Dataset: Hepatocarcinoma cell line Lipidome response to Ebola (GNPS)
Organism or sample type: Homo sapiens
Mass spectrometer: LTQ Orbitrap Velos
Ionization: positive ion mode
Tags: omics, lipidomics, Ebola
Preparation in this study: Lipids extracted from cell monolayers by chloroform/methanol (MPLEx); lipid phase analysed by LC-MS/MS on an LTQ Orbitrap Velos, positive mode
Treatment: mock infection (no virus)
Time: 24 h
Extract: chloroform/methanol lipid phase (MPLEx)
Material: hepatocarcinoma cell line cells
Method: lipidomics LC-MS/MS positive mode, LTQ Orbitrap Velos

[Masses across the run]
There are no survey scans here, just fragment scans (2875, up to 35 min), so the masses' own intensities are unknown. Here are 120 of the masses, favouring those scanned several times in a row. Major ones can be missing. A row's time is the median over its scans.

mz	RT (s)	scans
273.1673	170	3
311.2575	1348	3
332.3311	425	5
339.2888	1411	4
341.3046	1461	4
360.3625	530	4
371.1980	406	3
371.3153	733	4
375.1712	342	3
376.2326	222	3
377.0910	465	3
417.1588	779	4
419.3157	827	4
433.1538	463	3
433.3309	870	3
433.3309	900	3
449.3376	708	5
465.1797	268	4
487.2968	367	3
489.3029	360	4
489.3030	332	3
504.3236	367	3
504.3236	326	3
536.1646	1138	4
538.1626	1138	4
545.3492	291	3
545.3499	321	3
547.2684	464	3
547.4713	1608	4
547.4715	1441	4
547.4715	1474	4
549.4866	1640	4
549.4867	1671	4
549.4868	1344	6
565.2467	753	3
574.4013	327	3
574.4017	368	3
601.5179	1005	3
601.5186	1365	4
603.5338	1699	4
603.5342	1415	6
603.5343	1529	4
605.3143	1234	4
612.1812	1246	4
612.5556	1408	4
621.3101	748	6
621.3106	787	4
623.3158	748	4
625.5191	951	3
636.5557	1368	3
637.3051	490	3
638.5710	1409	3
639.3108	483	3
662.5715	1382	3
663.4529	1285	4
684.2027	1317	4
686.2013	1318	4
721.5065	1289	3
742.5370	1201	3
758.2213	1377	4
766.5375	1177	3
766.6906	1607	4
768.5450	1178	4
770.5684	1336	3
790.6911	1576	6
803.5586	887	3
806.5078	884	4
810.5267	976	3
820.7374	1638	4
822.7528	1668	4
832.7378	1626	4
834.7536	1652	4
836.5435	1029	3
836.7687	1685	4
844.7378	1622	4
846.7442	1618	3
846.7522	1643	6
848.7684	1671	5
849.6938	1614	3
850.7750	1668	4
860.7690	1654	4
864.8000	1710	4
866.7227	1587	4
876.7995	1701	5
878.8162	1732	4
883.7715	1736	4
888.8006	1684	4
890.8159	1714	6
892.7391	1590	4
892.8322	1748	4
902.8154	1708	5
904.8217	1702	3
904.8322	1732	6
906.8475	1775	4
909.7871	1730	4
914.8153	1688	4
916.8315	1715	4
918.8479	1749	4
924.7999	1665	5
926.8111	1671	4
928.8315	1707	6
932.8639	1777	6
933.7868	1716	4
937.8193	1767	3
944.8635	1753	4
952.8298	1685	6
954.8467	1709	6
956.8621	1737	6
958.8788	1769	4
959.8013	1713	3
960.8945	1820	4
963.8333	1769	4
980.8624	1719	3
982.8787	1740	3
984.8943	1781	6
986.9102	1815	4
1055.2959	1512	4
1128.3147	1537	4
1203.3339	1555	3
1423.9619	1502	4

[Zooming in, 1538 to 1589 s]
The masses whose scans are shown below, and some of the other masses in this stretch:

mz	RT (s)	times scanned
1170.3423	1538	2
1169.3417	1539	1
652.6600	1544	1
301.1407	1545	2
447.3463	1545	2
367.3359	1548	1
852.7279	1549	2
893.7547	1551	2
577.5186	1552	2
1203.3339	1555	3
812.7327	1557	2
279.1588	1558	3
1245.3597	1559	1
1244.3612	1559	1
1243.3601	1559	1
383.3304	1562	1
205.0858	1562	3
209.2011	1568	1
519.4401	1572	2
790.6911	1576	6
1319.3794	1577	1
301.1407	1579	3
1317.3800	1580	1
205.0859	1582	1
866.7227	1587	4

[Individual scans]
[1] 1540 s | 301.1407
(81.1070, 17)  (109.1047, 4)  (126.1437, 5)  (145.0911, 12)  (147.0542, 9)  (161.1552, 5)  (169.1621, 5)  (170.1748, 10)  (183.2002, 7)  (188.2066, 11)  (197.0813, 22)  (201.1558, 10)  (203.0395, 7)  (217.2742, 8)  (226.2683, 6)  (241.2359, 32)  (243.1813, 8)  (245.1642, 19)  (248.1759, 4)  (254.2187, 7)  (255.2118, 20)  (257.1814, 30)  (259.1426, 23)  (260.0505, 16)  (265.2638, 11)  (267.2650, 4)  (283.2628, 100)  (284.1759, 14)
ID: Ion formula probably C16H22NaO4+. This scan alone may not settle the call.

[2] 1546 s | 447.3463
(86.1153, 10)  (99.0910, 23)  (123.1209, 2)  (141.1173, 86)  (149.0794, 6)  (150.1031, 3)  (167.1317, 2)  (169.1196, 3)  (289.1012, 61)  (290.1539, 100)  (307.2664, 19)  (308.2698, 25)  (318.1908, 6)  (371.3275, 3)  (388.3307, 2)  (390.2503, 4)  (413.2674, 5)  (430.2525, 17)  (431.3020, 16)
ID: Ion formula probably C28H47O4+. This scan alone may not settle the call. Some main peaks are unassigned, so the spectrum may be mixed.

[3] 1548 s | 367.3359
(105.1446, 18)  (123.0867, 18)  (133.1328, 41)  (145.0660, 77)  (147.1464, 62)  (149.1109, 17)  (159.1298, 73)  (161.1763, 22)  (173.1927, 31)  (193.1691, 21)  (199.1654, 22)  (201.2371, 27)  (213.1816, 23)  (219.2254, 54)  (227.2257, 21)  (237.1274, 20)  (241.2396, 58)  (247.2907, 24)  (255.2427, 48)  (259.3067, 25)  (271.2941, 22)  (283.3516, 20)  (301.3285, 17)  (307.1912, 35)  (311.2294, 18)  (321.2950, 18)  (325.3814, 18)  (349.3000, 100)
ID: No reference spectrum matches. Formula: undetermined. Mass differences fit C2H6O to 321.2950. Low-mass fragments fit 161.1763 C7H21N4+.

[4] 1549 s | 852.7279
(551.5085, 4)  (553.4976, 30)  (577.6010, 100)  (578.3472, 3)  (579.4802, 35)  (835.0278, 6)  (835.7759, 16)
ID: The ion is C51H98NO8+. This scan alone may not settle the call.

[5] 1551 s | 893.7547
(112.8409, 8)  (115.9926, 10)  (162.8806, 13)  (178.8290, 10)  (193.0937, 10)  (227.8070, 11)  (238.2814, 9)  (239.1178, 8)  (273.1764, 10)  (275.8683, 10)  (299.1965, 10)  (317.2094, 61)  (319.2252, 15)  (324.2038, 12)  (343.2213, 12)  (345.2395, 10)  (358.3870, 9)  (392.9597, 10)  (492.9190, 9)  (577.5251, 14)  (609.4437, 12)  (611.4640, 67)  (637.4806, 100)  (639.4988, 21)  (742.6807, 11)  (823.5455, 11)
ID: The ion is C53H101N2O8+. This ion alone may not settle the call.
Assigned peaks:
- 239.1178: C15H15N2O+
- 299.1965: C15H27N2O4+
- 324.2038: C17H28N2O4+•
- 345.2395: C17H33N2O5+
- 611.4640: C34H63N2O7+
- 637.4806: C36H65N2O7+

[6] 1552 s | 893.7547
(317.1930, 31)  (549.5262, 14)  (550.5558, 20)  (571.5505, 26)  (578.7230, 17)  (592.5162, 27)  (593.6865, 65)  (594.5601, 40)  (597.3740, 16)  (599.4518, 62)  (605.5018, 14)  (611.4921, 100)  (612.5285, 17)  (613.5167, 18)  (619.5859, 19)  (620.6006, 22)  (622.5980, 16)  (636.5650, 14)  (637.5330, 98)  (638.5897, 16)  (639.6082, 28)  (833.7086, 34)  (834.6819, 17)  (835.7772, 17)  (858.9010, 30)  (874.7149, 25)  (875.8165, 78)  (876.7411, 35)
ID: The ion is C53H101N2O8+. This ion alone may not settle the call.

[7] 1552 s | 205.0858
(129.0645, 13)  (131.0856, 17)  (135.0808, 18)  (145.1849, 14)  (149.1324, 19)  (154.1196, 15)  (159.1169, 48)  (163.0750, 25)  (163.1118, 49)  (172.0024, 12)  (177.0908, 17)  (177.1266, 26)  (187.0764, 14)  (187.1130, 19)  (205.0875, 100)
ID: Ion formula probably C12H13O3+. This scan alone may not settle the call.

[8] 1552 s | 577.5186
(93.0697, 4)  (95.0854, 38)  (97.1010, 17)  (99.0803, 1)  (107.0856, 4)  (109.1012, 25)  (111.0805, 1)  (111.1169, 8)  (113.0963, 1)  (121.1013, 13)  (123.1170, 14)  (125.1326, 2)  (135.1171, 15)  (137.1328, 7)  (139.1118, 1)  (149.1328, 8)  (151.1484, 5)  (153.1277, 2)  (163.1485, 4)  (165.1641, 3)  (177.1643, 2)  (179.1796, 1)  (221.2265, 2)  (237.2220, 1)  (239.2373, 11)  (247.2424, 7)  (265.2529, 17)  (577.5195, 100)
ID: The ion is C37H69O4+. Likely class: Glycerolipids.
Assigned peaks:
- 93.0697: C7H9+
- 95.0854: C7H11+
- 97.1010: C7H13+
- 107.0856: C8H11+
- 109.1012: C8H13+
- 111.1169: C8H15+
- 121.1013: C9H13+
- 123.1170: C9H15+
- 125.1326: C9H17+
- 135.1171: C10H15+
- 137.1328: C10H17+
- 149.1328: C11H17+
- 151.1484: C11H19+
- 153.1277: C10H17O+
- 163.1485: C12H19+
- 165.1641: C12H21+
- 177.1643: C13H21+
- 221.2265: C16H29+
- 239.2373: C16H31O+
- 247.2424: C18H31+
- 265.2529: C18H33O+
- 577.5195: C37H69O4+ (precursor)

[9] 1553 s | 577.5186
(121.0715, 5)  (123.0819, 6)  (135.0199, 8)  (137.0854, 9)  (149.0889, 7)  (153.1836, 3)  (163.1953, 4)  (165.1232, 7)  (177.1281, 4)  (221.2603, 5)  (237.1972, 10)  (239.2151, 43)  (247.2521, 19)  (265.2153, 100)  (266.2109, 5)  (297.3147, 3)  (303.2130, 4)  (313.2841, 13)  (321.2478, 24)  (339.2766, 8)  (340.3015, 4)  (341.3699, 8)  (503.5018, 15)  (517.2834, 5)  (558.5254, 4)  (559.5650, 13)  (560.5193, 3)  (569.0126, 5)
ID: Ion formula probably C37H69O4+.

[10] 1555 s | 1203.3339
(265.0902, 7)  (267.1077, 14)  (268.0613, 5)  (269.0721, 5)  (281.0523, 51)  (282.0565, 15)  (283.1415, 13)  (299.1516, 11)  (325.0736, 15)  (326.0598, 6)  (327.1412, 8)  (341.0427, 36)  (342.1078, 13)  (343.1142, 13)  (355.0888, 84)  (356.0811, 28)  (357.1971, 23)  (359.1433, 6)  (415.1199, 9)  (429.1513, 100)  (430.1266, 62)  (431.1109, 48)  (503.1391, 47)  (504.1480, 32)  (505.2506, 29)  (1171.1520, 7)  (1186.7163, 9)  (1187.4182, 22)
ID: Likely siloxane background ion. This scan alone may not settle the call.

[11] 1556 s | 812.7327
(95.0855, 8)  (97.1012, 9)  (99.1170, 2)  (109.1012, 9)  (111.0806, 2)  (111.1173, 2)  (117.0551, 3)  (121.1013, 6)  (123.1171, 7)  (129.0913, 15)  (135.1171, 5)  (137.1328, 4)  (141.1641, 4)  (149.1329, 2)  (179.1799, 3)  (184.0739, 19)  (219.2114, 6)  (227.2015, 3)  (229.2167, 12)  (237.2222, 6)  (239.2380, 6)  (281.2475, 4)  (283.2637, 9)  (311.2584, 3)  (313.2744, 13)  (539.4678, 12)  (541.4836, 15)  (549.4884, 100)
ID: Ion formula probably C49H98NO7+. Some main peaks are unassigned, so the spectrum may be mixed.

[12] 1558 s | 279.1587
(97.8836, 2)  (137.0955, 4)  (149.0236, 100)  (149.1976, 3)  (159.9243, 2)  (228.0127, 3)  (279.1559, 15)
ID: C16H23O4+; most likely C16H22O4 as [M+H]+. No structure assigned.
Assigned peaks:
- 149.0236: C8H5O3+
Structure candidates for C16H22O4 [M+H]+, most likely first:
- 0.46 Dibutyl phthalate, CCCCOC(=O)c1ccccc1C(=O)OCCCC
- 0.06 Diisobutyl phthalate, CC(C)COC(=O)c1ccccc1C(=O)OCC(C)C
- 0.05 Octyl hydrogen phthalate, CCCCCCCCOC(=O)c1ccccc1C(=O)O
- 0.43 not listed

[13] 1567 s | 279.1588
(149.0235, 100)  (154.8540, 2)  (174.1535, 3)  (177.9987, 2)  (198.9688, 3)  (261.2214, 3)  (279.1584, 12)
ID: C16H23O4+; most likely C16H22O4 as [M+H]+. No structure assigned. Likely class: Benzene and substituted derivatives.
Assigned peaks:
- 149.0235: C8H5O3+
- 279.1584: C16H23O4+ (precursor)
Structure candidates for C16H22O4 [M+H]+, most likely first:
- 0.29 Dibutyl phthalate, CCCCOC(=O)c1ccccc1C(=O)OCCCC
- 0.08 Diisobutyl phthalate, CC(C)COC(=O)c1ccccc1C(=O)OCC(C)C
- 0.07 Octyl hydrogen phthalate, CCCCCCCCOC(=O)c1ccccc1C(=O)O
- 0.56 not listed

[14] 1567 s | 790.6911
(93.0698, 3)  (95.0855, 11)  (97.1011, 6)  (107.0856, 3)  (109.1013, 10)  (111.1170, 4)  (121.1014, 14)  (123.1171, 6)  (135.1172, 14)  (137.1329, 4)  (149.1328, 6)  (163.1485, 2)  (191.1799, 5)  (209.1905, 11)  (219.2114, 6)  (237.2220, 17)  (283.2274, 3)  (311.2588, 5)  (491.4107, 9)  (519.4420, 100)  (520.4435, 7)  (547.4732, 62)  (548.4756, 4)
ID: triacylglycerol; TG 46:3; C49H88O6; [M+NH4]+. Sum composition; the individual chains are not resolved.
Assigned peaks:
- 95.0855: C7H11+
- 97.1011: C7H13+
- 109.1013: C8H13+
- 111.1170: C8H15+
- 121.1014: C9H13+
- 123.1171: C9H15+
- 135.1172: C10H15+
- 137.1329: C10H17+
- 149.1328: C11H17+
- 191.1799: C14H23+
- 209.1905: C14H25O+
- 219.2114: C16H27+
- 237.2220: C16H29O+
- 311.2588: C19H35O3+
- 491.4107: C31H55O4+
- 519.4420: C33H59O4+
- 547.4732: C35H63O4+

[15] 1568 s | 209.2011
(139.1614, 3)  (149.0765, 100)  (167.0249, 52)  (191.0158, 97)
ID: Likely siloxane background ion. This scan alone may not settle the call.

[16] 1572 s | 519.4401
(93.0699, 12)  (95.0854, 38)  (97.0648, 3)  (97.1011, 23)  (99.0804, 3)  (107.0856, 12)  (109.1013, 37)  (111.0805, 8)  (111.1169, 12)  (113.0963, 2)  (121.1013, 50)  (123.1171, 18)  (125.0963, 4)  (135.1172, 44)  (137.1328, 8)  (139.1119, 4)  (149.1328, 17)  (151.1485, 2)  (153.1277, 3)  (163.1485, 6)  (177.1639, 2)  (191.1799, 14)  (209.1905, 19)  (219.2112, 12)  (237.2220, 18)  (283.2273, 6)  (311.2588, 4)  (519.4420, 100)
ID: The ion is C33H59O4+. Likely class: Glycerolipids.
Assigned peaks:
- 93.0699: C7H9+
- 95.0854: C7H11+
- 97.0648: C6H9O+
- 97.1011: C7H13+
- 99.0804: C6H11O+
- 107.0856: C8H11+
- 109.1013: C8H13+
- 111.0805: C7H11O+
- 111.1169: C8H15+
- 113.0963: C7H13O+
- 121.1013: C9H13+
- 123.1171: C9H15+
- 125.0963: C8H13O+
- 135.1172: C10H15+
- 137.1328: C10H17+
- 139.1119: C9H15O+
- 149.1328: C11H17+
- 151.1485: C11H19+
- 153.1277: C10H17O+
- 163.1485: C12H19+
- 177.1639: C13H21+
- 191.1799: C14H23+
- 209.1905: C14H25O+
- 219.2112: C16H27+
- 237.2220: C16H29O+
- 283.2273: C17H31O3+
- 311.2588: C19H35O3+
- 519.4420: C33H59O4+ (precursor)

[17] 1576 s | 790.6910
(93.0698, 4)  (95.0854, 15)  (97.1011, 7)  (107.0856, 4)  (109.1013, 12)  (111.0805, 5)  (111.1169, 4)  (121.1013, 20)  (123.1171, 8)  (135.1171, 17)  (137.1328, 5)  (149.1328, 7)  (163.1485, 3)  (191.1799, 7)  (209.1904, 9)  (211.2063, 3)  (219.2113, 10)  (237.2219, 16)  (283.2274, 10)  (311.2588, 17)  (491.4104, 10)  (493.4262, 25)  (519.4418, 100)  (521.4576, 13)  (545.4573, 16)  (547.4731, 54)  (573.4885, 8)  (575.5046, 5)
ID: triacylglycerol; TG 46:3; C49H88O6; [M+NH4]+.
Assigned peaks:
- 93.0698: C7H9+
- 95.0854: C7H11+
- 97.1011: C7H13+
- 107.0856: C8H11+
- 109.1013: C8H13+
- 111.0805: C7H11O+
- 121.1013: C9H13+
- 123.1171: C9H15+
- 135.1171: C10H15+
- 137.1328: C10H17+
- 149.1328: C11H17+
- 191.1799: C14H23+
- 209.1904: C14H25O+
- 219.2113: C16H27+
- 237.2219: C16H29O+
- 283.2274: C17H31O3+
- 311.2588: C19H35O3+
- 491.4104: C31H55O4+
- 493.4262: C31H57O4+
- 519.4418: C33H59O4+
- 521.4576: C33H61O4+
- 545.4573: C35H61O4+
- 547.4731: C35H63O4+
- 573.4885: C37H65O4+
- 575.5046: C37H67O4+

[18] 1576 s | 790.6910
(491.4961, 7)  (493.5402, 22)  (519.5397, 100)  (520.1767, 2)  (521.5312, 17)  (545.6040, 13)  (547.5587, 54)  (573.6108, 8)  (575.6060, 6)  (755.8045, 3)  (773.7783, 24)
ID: The ion is C49H92NO6+. Likely class: Glycerolipids. This scan alone may not settle the call.
Assigned peaks:
- 521.5312: C35H69O2+
- 545.6040: C39H77+

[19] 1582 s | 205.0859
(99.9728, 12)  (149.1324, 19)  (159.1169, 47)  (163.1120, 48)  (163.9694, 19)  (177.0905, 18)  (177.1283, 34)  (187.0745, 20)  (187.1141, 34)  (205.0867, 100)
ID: Ion formula probably C12H13O3+. This scan alone may not settle the call.

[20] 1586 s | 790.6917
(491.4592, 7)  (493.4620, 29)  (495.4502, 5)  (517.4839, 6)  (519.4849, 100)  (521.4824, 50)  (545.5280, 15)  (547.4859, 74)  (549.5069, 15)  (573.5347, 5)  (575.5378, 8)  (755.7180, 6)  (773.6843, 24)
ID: Ion formula probably C49H92NO6+.

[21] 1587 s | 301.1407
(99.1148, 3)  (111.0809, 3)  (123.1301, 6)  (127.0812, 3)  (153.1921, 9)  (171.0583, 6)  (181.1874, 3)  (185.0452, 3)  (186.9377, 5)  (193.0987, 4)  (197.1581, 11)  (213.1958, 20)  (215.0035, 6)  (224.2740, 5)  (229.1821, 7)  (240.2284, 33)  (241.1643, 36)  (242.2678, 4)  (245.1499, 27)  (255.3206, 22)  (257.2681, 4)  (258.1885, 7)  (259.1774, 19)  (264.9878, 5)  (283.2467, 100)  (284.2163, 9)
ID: Ion formula probably C16H22NaO4+. This scan alone may not settle the call. Some main peaks are unassigned, so the spectrum may be mixed.

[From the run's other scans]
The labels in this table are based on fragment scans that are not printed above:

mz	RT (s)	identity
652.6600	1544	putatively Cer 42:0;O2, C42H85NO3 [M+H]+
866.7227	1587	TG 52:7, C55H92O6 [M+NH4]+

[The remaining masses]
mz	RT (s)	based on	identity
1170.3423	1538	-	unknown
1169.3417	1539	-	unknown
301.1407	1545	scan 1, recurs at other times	tentatively C16H22NaO4+ (perhaps background, or a peak's tail)
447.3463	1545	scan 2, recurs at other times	tentatively C28H47O4+ (the spectrum may be mixed) (perhaps background, or a peak's tail)
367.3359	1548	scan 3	unknown
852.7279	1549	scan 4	probably C51H98NO8+
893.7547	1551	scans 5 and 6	probably C53H101N2O8+
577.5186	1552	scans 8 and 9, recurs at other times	C37H69O4+ (perhaps background, or a peak's tail)
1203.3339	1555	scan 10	probably a siloxane background ion
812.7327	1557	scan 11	tentatively C49H98NO7+ (the spectrum may be mixed)
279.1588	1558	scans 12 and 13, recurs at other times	probably C16H22O4 [M+H]+ (perhaps background, or a peak's tail)
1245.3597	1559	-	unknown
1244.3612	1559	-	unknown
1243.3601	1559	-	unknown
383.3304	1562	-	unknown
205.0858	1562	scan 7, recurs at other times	tentatively C12H13O3+ (perhaps background, or a peak's tail)
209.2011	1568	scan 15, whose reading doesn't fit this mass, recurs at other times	unknown (perhaps background, or a peak's tail)
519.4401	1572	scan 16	C33H59O4+
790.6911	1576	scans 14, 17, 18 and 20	TG 46:3, C49H88O6 [M+NH4]+
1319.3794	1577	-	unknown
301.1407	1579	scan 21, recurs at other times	tentatively C16H22NaO4+ (the spectrum may be mixed) (perhaps background, or a peak's tail)
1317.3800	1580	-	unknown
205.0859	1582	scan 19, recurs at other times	tentatively C12H13O3+ (perhaps background, or a peak's tail)